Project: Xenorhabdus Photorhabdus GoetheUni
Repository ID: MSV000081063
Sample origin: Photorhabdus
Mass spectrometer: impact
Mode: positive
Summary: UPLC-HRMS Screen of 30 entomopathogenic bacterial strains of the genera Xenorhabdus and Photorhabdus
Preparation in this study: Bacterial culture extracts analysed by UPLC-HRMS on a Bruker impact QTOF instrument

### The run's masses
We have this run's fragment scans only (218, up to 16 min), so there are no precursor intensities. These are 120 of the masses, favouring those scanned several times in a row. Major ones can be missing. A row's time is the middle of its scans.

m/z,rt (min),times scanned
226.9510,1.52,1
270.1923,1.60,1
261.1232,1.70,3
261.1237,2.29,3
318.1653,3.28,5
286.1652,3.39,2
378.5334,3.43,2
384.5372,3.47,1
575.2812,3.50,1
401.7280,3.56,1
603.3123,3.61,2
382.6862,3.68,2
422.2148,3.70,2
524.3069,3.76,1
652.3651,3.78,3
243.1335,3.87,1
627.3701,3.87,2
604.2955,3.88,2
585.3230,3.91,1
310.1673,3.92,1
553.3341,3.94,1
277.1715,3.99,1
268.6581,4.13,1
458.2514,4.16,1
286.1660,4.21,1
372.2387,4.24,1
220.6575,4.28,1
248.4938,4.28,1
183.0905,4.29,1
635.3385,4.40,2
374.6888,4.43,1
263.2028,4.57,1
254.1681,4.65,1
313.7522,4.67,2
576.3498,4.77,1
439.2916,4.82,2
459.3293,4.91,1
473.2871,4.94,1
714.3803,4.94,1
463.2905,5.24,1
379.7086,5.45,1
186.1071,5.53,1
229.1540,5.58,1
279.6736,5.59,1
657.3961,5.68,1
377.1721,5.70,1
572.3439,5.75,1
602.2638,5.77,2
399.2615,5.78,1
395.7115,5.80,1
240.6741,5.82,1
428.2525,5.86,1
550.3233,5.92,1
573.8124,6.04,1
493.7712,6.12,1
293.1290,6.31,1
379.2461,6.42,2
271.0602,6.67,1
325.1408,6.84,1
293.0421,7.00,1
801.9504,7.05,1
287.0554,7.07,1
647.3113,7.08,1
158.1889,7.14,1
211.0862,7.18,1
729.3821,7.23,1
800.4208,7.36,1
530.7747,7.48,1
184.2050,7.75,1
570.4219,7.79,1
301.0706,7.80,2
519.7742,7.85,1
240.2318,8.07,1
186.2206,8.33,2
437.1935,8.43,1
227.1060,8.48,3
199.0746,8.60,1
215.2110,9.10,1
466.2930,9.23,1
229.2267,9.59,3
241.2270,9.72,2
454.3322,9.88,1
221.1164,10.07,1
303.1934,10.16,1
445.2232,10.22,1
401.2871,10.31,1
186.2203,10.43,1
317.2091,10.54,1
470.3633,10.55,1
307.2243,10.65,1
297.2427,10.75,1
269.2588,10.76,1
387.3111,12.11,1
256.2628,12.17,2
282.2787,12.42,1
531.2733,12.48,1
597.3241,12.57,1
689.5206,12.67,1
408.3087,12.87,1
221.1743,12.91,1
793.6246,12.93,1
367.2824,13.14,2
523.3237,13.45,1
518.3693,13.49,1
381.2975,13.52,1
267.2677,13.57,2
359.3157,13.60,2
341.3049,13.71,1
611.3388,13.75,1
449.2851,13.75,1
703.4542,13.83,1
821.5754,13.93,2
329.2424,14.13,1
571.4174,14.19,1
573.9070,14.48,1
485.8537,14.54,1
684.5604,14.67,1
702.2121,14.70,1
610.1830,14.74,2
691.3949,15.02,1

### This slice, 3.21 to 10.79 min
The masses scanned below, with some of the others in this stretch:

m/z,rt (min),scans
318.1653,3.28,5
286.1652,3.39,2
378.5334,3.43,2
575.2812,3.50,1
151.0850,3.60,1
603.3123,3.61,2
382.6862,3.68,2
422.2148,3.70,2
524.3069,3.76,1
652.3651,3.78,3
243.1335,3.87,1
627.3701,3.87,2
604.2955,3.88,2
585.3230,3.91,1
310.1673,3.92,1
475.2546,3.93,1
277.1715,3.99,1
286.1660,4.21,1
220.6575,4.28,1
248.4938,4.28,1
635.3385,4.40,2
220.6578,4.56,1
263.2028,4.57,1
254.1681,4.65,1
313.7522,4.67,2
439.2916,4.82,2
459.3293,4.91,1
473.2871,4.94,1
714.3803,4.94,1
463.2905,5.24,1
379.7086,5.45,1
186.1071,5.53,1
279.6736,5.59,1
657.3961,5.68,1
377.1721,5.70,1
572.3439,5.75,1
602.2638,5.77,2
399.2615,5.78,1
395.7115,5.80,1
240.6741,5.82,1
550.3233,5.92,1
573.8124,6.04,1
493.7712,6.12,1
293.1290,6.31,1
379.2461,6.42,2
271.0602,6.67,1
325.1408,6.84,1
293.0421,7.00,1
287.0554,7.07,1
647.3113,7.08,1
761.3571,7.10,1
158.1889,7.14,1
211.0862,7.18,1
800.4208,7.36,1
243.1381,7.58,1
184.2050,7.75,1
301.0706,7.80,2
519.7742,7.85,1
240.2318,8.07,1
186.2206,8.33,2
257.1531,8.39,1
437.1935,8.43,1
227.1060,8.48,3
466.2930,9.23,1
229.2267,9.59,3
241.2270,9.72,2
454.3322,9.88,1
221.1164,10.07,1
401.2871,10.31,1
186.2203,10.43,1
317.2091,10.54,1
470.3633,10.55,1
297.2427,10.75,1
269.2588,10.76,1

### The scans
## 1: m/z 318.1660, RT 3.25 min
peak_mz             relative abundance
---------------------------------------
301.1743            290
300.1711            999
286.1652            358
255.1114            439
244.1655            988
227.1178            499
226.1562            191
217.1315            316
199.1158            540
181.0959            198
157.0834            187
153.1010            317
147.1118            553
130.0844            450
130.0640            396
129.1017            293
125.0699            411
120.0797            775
Best ion formula, uncertain: C13H24N3O6+. (p = 0.60).
Peaks:
- m/z 120.0797 C8H10N+
- m/z 125.0699 C6H9N2O+
- m/z 129.1017 C6H13N2O+
- m/z 130.0640 C9H8N+
- m/z 130.0844 C6H12NO2+
- m/z 147.1118 C6H15N2O2+
- m/z 153.1010 C8H13N2O+
- m/z 157.0834 C8H13O3+
- m/z 181.0959 C9H13N2O2+
- m/z 244.1655 C11H22N3O3+ loss of C2H2O3

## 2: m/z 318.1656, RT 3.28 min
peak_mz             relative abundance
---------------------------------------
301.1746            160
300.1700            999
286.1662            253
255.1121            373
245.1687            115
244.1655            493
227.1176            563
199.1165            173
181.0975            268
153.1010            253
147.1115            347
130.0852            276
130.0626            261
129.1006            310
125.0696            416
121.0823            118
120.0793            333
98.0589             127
Best ion formula, uncertain: C13H24N3O6+. (p = 0.60).
Peaks:
- m/z 98.0589 C5H8NO+
- m/z 120.0793 C8H10N+
- m/z 125.0696 C6H9N2O+
- m/z 129.1006 C6H13N2O+
- m/z 130.0626 C9H8N+
- m/z 130.0852 C6H12NO2+
- m/z 147.1115 C6H15N2O2+
- m/z 153.1010 C8H13N2O+
- m/z 181.0975 C9H13N2O2+
- m/z 244.1655 C11H22N3O3+ loss of C2H2O3

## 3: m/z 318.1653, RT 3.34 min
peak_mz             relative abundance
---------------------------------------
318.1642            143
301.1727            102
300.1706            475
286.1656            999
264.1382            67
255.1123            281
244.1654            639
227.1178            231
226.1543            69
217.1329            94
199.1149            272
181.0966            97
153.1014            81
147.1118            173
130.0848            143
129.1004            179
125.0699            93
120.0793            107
Best ion formula, uncertain: C13H24N3O6+. This spectrum alone may not be enough to confirm it.

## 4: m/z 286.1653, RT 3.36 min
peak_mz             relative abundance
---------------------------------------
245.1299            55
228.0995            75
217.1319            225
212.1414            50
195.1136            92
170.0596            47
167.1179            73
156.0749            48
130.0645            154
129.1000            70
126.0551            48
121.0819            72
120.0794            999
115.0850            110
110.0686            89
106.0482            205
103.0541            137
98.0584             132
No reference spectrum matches. Tentative formulas, best first: C15H20N5O+ 0.30. By mass alone: 167.1179 C9H15N2O+, 115.0850 C5H11N2O+, 106.0482 C3H8NO3+.

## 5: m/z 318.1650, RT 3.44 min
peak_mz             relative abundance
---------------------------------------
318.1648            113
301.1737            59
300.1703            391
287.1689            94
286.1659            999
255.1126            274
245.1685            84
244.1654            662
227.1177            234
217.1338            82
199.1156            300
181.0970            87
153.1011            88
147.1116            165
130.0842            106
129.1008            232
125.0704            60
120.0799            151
Best ion formula, uncertain: C13H24N3O6+. This spectrum alone may not be enough to confirm it.

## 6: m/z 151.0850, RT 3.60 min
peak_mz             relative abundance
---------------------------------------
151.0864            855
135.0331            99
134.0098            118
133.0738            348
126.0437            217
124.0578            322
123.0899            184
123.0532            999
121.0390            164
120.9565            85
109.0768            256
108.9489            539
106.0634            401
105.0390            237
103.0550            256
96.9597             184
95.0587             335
Best ion formula, uncertain: C8H11N2O+. (p = 0.68).
Possible structures for C8H10N2O [M+H]+ (probability):
- 7,8-Dihydro-3-methylpyrrolo[1,2-a]pyrimidin-2(6H)-one, Cc1cn2c(nc1=O)CCC2 0.14
- other 0.86
Peaks:
- m/z 95.0587 C5H7N2+ loss of C3H4O
- m/z 106.0634 C7H8N+ loss of CH3NO
- m/z 109.0768 C6H9N2+ loss of C2H2O
- m/z 121.0390 C6H5N2O+ loss of C2H6
- m/z 123.0532 C6H7N2O+ loss of C2H4
- m/z 123.0899 C7H11N2+ loss of CO
- m/z 133.0738 C8H9N2+ loss of H2O
- m/z 151.0864 precursor

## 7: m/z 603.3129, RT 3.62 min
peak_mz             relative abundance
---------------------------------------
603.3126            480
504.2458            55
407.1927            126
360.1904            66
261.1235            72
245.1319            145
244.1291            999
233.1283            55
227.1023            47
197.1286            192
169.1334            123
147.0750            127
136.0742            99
[M+H]+ of C29H42N6O8; probably CC(C)C(N)C(=O)N1CCCC1C(=O)NC(Cc1ccc(O)cc1)C(=O)N1CCCC1C(=O)NC(CCC(N)=O)C(=O)O or a near isomer. (p = 0.78). Class: Polypeptides.
Peaks:
- m/z 136.0742 C8H10NO+
- m/z 147.0750 C5H11N2O3+
- m/z 169.1334 C9H17N2O+
- m/z 504.2458 C24H34N5O7+ loss of C5H9NO
- m/z 603.3126 precursor

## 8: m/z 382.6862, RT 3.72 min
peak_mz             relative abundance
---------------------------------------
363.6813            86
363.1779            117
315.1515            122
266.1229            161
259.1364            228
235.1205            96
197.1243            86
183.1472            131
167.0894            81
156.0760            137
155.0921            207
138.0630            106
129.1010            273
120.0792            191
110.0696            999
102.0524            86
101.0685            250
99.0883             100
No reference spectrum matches. No formula scored well. By mass alone: 102.0524 C4H8NO2+, 101.0685 C4H9N2O+.

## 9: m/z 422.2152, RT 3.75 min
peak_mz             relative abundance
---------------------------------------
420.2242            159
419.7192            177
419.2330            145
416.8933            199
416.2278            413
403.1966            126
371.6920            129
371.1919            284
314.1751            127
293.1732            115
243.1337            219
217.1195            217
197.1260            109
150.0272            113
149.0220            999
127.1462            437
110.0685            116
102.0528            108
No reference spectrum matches. No formula scored well. Mass differences fit C5H7NO3 to 293.1732. By mass alone: 127.1462 C9H19+, 102.0528 C4H8NO2+.

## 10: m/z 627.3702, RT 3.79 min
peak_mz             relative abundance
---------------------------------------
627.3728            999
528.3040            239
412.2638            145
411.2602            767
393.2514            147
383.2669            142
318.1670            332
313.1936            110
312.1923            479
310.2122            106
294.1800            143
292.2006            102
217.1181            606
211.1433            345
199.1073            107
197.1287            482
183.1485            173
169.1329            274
[M+H]+ of C29H50N6O9; a weak lead is CCC(C)C(NC(=O)C1CCCN1C(=O)C(N)C(C)C)C(=O)NC(C(=O)N1CCCC1C(=O)NC(C(=O)O)C(C)O)C(C)O or something close to it. (p = 0.52). Class: Polypeptides.
Possible structures for C29H50N6O9 [M+H]+ (probability):
- CCC(C)C(NC(=O)C1CCCN1C(=O)C(N)C(C)C)C(=O)NC(C(=O)N1CCCC1C(=O)NC(C(=O)O)C(C)O)C(C)O 0.38
- CC(C)CC(NC(=O)C1CCCN1C(=O)C(N)C(C)C)C(=O)NC(C(=O)N1CCCC1C(=O)NC(C(=O)O)C(C)O)C(C)O (in silico) 0.04
- other 0.58
Peaks:
- m/z 169.1329 C9H17N2O+
- m/z 183.1485 C10H19N2O+
- m/z 199.1073 C9H15N2O3+
- m/z 211.1433 C11H19N2O2+
- m/z 383.2669 C24H35N2O2+
- m/z 393.2514 C18H37N2O7+
- m/z 411.2602 C20H35N4O5+

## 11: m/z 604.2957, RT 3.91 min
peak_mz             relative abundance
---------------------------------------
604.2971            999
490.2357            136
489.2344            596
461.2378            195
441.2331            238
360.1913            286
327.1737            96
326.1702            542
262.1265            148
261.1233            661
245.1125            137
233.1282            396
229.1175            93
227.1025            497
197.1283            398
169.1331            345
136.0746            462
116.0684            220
[M+H]+ of C29H41N5O9; probably beta-casochemotide-1, CC(C)C(NC(=O)C1CCCN1C(=O)C(N)Cc1ccc(O)cc1)C(=O)NC(CCC(=O)O)C(=O)N1CCCC1C(=O)O or a near isomer. (p = 0.74). Class: Polypeptides.
Peaks:
- m/z 116.0684 C5H10NO2+
- m/z 136.0746 C8H10NO+
- m/z 169.1331 C9H17N2O+
- m/z 197.1283 C10H17N2O2+
- m/z 489.2344 C24H33N4O7+
- m/z 604.2971 precursor

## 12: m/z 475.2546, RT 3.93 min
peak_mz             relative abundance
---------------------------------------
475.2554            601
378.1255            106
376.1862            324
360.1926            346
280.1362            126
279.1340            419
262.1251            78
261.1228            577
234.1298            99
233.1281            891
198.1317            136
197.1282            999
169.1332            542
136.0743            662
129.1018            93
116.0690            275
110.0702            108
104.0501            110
Ion C24H35N4O6+, likely [M+H]+ of C24H34N4O6; structure open. (p = 0.96). Class: Polypeptides.
Possible structures for C24H34N4O6 [M+H]+ (probability):
- CC(C)C(N)C(=O)N1CCCC1C(=O)NC(Cc1ccc(O)cc1)C(=O)N1CCCC1C(=O)O (in silico) 0.23
- other 0.77
Peaks:
- m/z 104.0501 C7H6N+
- m/z 110.0702 C5H8N3+
- m/z 116.0690 C5H10NO2+
- m/z 129.1018 C6H13N2O+
- m/z 136.0743 C8H10NO+
- m/z 169.1332 C9H17N2O+
- m/z 197.1282 C10H17N2O2+
- m/z 475.2554 precursor

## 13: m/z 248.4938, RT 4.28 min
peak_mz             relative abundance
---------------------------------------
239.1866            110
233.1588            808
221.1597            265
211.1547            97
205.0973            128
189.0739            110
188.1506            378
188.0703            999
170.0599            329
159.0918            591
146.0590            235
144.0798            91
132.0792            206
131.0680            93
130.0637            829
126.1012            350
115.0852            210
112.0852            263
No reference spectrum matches. No formula scored well.

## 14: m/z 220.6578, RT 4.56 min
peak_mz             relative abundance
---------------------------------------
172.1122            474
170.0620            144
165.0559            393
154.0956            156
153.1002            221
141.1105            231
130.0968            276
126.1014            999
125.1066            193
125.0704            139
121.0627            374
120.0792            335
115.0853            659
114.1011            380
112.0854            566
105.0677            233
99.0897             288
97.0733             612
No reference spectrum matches. No formula scored well.

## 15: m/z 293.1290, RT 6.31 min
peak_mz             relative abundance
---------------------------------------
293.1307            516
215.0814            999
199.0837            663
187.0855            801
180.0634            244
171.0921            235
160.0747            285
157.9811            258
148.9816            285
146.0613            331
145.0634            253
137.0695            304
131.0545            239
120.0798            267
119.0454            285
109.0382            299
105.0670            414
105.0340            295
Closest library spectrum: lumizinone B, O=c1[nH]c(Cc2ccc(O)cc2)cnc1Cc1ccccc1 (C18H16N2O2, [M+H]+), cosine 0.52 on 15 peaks; too weak to name it. No formula scored well. Mass differences fit C6H6 to 215.0814.

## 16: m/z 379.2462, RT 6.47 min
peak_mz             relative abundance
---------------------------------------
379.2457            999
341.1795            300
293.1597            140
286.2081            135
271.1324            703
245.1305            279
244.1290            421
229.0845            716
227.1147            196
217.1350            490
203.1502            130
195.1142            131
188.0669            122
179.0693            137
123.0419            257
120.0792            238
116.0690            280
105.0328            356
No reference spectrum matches. No formula scored well. By mass alone: 116.0690 C5H10NO2+.

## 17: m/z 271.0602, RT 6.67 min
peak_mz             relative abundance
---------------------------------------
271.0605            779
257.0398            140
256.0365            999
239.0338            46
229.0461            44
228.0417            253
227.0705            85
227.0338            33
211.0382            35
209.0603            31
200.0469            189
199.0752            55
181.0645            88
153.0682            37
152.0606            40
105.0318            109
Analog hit: 2-Hydroxy-1-methoxy anthraquinone | COc1c(O)ccc2c1C(=O)c1ccccc1C2=O | [M+H]+ | delta +15.9949 | +O. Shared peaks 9, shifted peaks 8. That gives C15H10O5 ([M+H]+). Suggests an extra oxygen (hydroxylated or oxidized form). Treat the relationship as a lead only.
Peaks:
- m/z 105.0318 C7H5O+
- m/z 153.0682 C12H9+
- m/z 181.0645 C13H9O+ loss of C2H2O4
- m/z 211.0382 C13H7O3+ loss of C2H4O2
- m/z 227.0338 C13H7O4+ loss of C2H4O
- m/z 227.0705 C14H11O3+ loss of CO2
- m/z 271.0605 precursor

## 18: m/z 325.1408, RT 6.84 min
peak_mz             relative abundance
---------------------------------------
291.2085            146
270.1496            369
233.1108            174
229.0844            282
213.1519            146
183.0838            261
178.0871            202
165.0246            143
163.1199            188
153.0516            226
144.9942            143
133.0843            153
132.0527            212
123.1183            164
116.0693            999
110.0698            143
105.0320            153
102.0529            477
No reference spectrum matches. No formula scored well. By mass alone: 116.0693 C5H10NO2+, 102.0529 C4H8NO2+.

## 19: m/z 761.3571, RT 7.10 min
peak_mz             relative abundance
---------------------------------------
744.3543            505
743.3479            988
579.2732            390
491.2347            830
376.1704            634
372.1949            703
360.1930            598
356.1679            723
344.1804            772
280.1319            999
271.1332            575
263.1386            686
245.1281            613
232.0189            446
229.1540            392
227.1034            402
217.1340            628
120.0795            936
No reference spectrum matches. No formula scored well. Mass differences fit H2O to 743.3479.

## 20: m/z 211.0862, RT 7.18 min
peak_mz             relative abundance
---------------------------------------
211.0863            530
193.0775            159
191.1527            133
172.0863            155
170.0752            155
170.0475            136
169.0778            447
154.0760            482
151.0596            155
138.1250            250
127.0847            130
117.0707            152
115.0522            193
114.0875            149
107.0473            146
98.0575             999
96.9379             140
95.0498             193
Composition C13H11N2O+; not identified further. This scan alone may not settle the call. Some main peaks are unassigned, so the spectrum may be mixed.

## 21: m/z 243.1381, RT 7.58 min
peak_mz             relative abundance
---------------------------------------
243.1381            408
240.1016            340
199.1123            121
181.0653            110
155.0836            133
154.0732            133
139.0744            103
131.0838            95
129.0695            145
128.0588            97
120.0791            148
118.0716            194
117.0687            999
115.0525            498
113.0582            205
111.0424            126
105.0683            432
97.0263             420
Formula only (level 4): ion C16H19O2+; adduct uncertain.
Peaks:
- m/z 97.0263 C5H5O2+
- m/z 105.0683 C8H9+
- m/z 111.0424 C6H7O2+
- m/z 113.0582 C6H9O2+
- m/z 115.0525 C9H7+
- m/z 117.0687 C9H9+
- m/z 129.0695 C10H9+
- m/z 131.0838 C10H11+
- m/z 139.0744 C8H11O2+
- m/z 155.0836 C12H11+ loss of C4H8O2
- m/z 243.1381 precursor

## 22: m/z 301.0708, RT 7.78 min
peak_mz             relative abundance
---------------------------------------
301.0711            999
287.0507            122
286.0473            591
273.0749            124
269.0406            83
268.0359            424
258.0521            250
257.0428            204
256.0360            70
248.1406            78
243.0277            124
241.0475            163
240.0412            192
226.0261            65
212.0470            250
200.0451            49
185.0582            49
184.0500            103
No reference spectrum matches. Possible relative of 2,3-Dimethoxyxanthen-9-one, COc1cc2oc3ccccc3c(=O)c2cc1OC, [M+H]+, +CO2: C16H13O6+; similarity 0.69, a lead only. Tentative formulas, best first: C16H13O6+ 0.58. Top candidate: [M+H]+ of C16H12O6. Under C16H13O6+: assigned product ions: 273.0749 C15H13O5+, 257.0428 C14H9O5+, 243.0277 C13H7O5+, 241.0475 C14H9O4+, 185.0582 C12H9O2+. Mass differences fit CO to 273.0749, C2H4O2 to 241.0475.

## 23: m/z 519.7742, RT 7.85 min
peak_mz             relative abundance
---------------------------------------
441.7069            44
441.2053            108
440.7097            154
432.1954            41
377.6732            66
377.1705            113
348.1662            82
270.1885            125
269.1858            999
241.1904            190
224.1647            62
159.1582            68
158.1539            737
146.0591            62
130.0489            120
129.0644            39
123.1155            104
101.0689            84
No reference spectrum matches. No formula scored well. By mass alone: 158.1539 C9H20NO+, 101.0689 C4H9N2O+.

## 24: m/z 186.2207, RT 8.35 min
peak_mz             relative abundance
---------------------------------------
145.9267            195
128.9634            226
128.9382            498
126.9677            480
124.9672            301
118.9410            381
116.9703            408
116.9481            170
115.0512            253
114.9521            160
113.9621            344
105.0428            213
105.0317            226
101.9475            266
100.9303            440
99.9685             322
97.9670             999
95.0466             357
Best ion formula, uncertain: C12H28N+. Some main peaks are unassigned, so the spectrum may be mixed.

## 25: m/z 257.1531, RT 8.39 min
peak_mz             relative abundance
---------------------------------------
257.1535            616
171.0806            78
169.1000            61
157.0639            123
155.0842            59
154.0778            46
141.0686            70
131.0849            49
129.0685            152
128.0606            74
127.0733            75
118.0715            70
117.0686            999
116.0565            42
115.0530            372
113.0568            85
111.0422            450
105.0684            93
Best ion formula, uncertain: C17H21O2+. Another ion of the same compound would help confirm this. (p = 0.62).
Peaks:
- m/z 105.0684 C8H9+
- m/z 111.0422 C6H7O2+
- m/z 115.0530 C9H7+
- m/z 117.0686 C9H9+
- m/z 127.0733 C7H11O2+
- m/z 129.0685 C10H9+
- m/z 131.0849 C10H11+
- m/z 141.0686 C11H9+
- m/z 155.0842 C12H11+
- m/z 157.0639 C11H9O+
- m/z 169.1000 C13H13+ loss of C4H8O2
- m/z 171.0806 C12H11O+ loss of C5H10O
- m/z 257.1535 precursor

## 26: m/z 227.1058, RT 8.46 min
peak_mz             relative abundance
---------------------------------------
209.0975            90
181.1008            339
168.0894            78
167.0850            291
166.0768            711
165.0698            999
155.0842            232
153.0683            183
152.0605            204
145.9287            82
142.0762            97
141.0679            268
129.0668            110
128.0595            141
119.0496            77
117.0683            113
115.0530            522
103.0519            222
Composition C15H15O2+; not identified further. (p = 1.00).
Peaks:
- m/z 103.0519 C8H7+
- m/z 115.0530 C9H7+
- m/z 117.0683 C9H9+
- m/z 119.0496 C8H7O+
- m/z 129.0668 C10H9+ loss of C5H6O2
- m/z 141.0679 C11H9+ loss of C4H6O2
- m/z 153.0683 C12H9+ loss of C3H6O2
- m/z 155.0842 C12H11+ loss of C3H4O2
- m/z 165.0698 C13H9+ loss of C2H6O2
- m/z 167.0850 C13H11+ loss of C2H4O2
- m/z 181.1008 C14H13+ loss of CH2O2

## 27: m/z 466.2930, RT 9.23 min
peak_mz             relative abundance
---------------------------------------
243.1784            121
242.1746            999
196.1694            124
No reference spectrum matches. Tentative formulas, best first: C29H40NO4+ 0.45; C22H45NO7P+ 0.13.

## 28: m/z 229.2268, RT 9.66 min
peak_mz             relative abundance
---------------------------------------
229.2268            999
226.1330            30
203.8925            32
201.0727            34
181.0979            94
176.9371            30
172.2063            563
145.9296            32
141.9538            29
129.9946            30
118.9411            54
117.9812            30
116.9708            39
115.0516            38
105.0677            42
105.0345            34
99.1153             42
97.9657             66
Ion C13H29N2O+, likely [M+H]+ of C13H28N2O; structure open. This scan alone may not settle the call. (p = 0.89).
Possible structures for C13H28N2O [M+H]+ (probability):
- 2-amino-N-undecylacetamide, CCCCCCCCCCCNC(=O)CN 0.39
- other 0.61
Peaks:
- m/z 99.1153 C7H15+
- m/z 105.0677 C8H9+
- m/z 172.2063 C11H26N+ loss of C2H3NO
- m/z 229.2268 precursor

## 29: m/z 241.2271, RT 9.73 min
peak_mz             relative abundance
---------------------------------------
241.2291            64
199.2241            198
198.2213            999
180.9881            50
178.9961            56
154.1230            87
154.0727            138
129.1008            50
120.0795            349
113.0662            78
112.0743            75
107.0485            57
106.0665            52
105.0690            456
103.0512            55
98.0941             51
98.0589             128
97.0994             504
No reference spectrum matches. Tentative formulas, best first: C14H29N2O+ 0.48. Mass differences fit HNCO to 198.2213. By mass alone: 154.1230 C9H16NO+, 98.0941 C6H12N+, 97.0994 C7H13+.

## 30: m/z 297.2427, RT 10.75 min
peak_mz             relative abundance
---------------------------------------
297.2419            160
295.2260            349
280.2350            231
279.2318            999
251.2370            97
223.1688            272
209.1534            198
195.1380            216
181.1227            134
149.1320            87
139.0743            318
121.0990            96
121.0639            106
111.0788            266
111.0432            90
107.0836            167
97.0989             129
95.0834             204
Composition C18H33O3+; not identified further. (p = 0.96).
Peaks:
- m/z 95.0834 C7H11+
- m/z 97.0989 C7H13+
- m/z 107.0836 C8H11+
- m/z 111.0432 C6H7O2+
- m/z 111.0788 C7H11O+
- m/z 121.0639 C8H9O+
- m/z 121.0990 C9H13+
- m/z 139.0743 C8H11O2+
- m/z 149.1320 C11H17+
- m/z 181.1227 C11H17O2+
- m/z 195.1380 C12H19O2+
- m/z 209.1534 C13H21O2+ loss of C5H12O
- m/z 223.1688 C14H23O2+ loss of C4H10O
- m/z 251.2370 C17H31O+ loss of CH2O2
- m/z 279.2318 C18H31O2+ loss of H2O
- m/z 297.2419 precursor

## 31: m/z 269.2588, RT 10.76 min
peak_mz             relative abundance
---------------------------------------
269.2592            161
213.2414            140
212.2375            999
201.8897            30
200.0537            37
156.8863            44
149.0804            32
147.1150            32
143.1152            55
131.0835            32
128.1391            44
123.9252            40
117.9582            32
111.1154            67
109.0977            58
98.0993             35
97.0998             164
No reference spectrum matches. Tentative formulas, best first: C16H33N2O+ 0.41. By mass alone: 111.1154 C8H15+, 97.0998 C7H13+.

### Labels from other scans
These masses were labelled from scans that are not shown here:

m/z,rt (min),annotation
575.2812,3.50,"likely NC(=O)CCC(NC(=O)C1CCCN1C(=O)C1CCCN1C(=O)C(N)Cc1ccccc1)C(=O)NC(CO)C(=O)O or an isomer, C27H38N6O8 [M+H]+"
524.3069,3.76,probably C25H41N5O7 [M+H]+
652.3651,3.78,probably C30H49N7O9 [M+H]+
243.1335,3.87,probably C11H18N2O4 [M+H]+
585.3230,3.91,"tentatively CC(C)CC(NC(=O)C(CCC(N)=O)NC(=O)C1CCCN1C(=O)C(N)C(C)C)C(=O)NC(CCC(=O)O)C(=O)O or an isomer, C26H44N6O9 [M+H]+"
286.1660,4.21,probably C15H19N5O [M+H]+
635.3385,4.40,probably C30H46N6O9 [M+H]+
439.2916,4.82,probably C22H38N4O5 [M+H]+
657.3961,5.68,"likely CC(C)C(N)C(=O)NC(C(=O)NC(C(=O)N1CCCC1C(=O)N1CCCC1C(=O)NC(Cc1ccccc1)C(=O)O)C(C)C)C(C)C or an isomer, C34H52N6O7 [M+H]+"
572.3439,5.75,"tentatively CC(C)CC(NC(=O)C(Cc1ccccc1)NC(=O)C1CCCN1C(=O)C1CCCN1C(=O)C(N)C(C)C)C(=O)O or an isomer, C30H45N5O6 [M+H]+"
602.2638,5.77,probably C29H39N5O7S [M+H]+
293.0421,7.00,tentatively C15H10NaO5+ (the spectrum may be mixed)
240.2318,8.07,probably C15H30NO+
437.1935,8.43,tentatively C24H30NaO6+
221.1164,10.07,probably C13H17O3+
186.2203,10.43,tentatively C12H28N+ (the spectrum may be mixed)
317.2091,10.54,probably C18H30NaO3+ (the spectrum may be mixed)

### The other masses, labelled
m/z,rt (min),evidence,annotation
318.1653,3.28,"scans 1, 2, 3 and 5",tentatively C13H24N3O6+
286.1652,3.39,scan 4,unknown
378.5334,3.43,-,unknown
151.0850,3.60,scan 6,tentatively C8H11N2O+
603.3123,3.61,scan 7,"likely CC(C)C(N)C(=O)N1CCCC1C(=O)NC(Cc1ccc(O)cc1)C(=O)N1CCCC1C(=O)NC(CCC(N)=O)C(=O)O or an isomer, C29H42N6O8 [M+H]+"
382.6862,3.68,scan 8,unknown
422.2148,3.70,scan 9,unknown
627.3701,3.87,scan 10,"tentatively CCC(C)C(NC(=O)C1CCCN1C(=O)C(N)C(C)C)C(=O)NC(C(=O)N1CCCC1C(=O)NC(C(=O)O)C(C)O)C(C)O or an isomer, C29H50N6O9 [M+H]+"
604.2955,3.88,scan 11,"likely beta-casochemotide-1 or an isomer, C29H41N5O9 [M+H]+"
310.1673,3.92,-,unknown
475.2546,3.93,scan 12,probably C24H34N4O6 [M+H]+
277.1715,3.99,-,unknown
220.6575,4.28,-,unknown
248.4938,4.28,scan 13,unknown
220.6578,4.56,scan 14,unknown
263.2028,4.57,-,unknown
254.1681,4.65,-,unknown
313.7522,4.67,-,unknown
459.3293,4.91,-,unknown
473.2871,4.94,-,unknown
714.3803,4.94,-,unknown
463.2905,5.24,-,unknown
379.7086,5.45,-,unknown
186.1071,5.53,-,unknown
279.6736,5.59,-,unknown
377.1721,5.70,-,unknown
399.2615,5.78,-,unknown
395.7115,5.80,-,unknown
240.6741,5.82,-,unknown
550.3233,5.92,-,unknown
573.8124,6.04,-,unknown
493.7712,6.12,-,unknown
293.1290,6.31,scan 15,unknown
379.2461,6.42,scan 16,unknown
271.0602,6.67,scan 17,probably C15H10O5 [M+H]+
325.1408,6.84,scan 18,unknown
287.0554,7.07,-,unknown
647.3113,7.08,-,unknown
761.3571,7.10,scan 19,unknown
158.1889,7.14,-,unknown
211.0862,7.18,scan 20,probably C13H11N2O+ (the spectrum may be mixed)
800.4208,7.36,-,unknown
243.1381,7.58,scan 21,C16H19O2+
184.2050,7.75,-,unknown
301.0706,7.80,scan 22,unknown
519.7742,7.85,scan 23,unknown
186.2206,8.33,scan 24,tentatively C12H28N+ (the spectrum may be mixed)
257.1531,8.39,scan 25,tentatively C17H21O2+
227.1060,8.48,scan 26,C15H15O2+
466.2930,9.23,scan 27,unknown
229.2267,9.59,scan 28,probably C13H28N2O [M+H]+
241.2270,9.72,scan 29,unknown
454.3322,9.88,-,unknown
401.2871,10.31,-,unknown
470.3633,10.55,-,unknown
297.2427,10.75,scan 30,C18H33O3+
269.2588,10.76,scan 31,unknown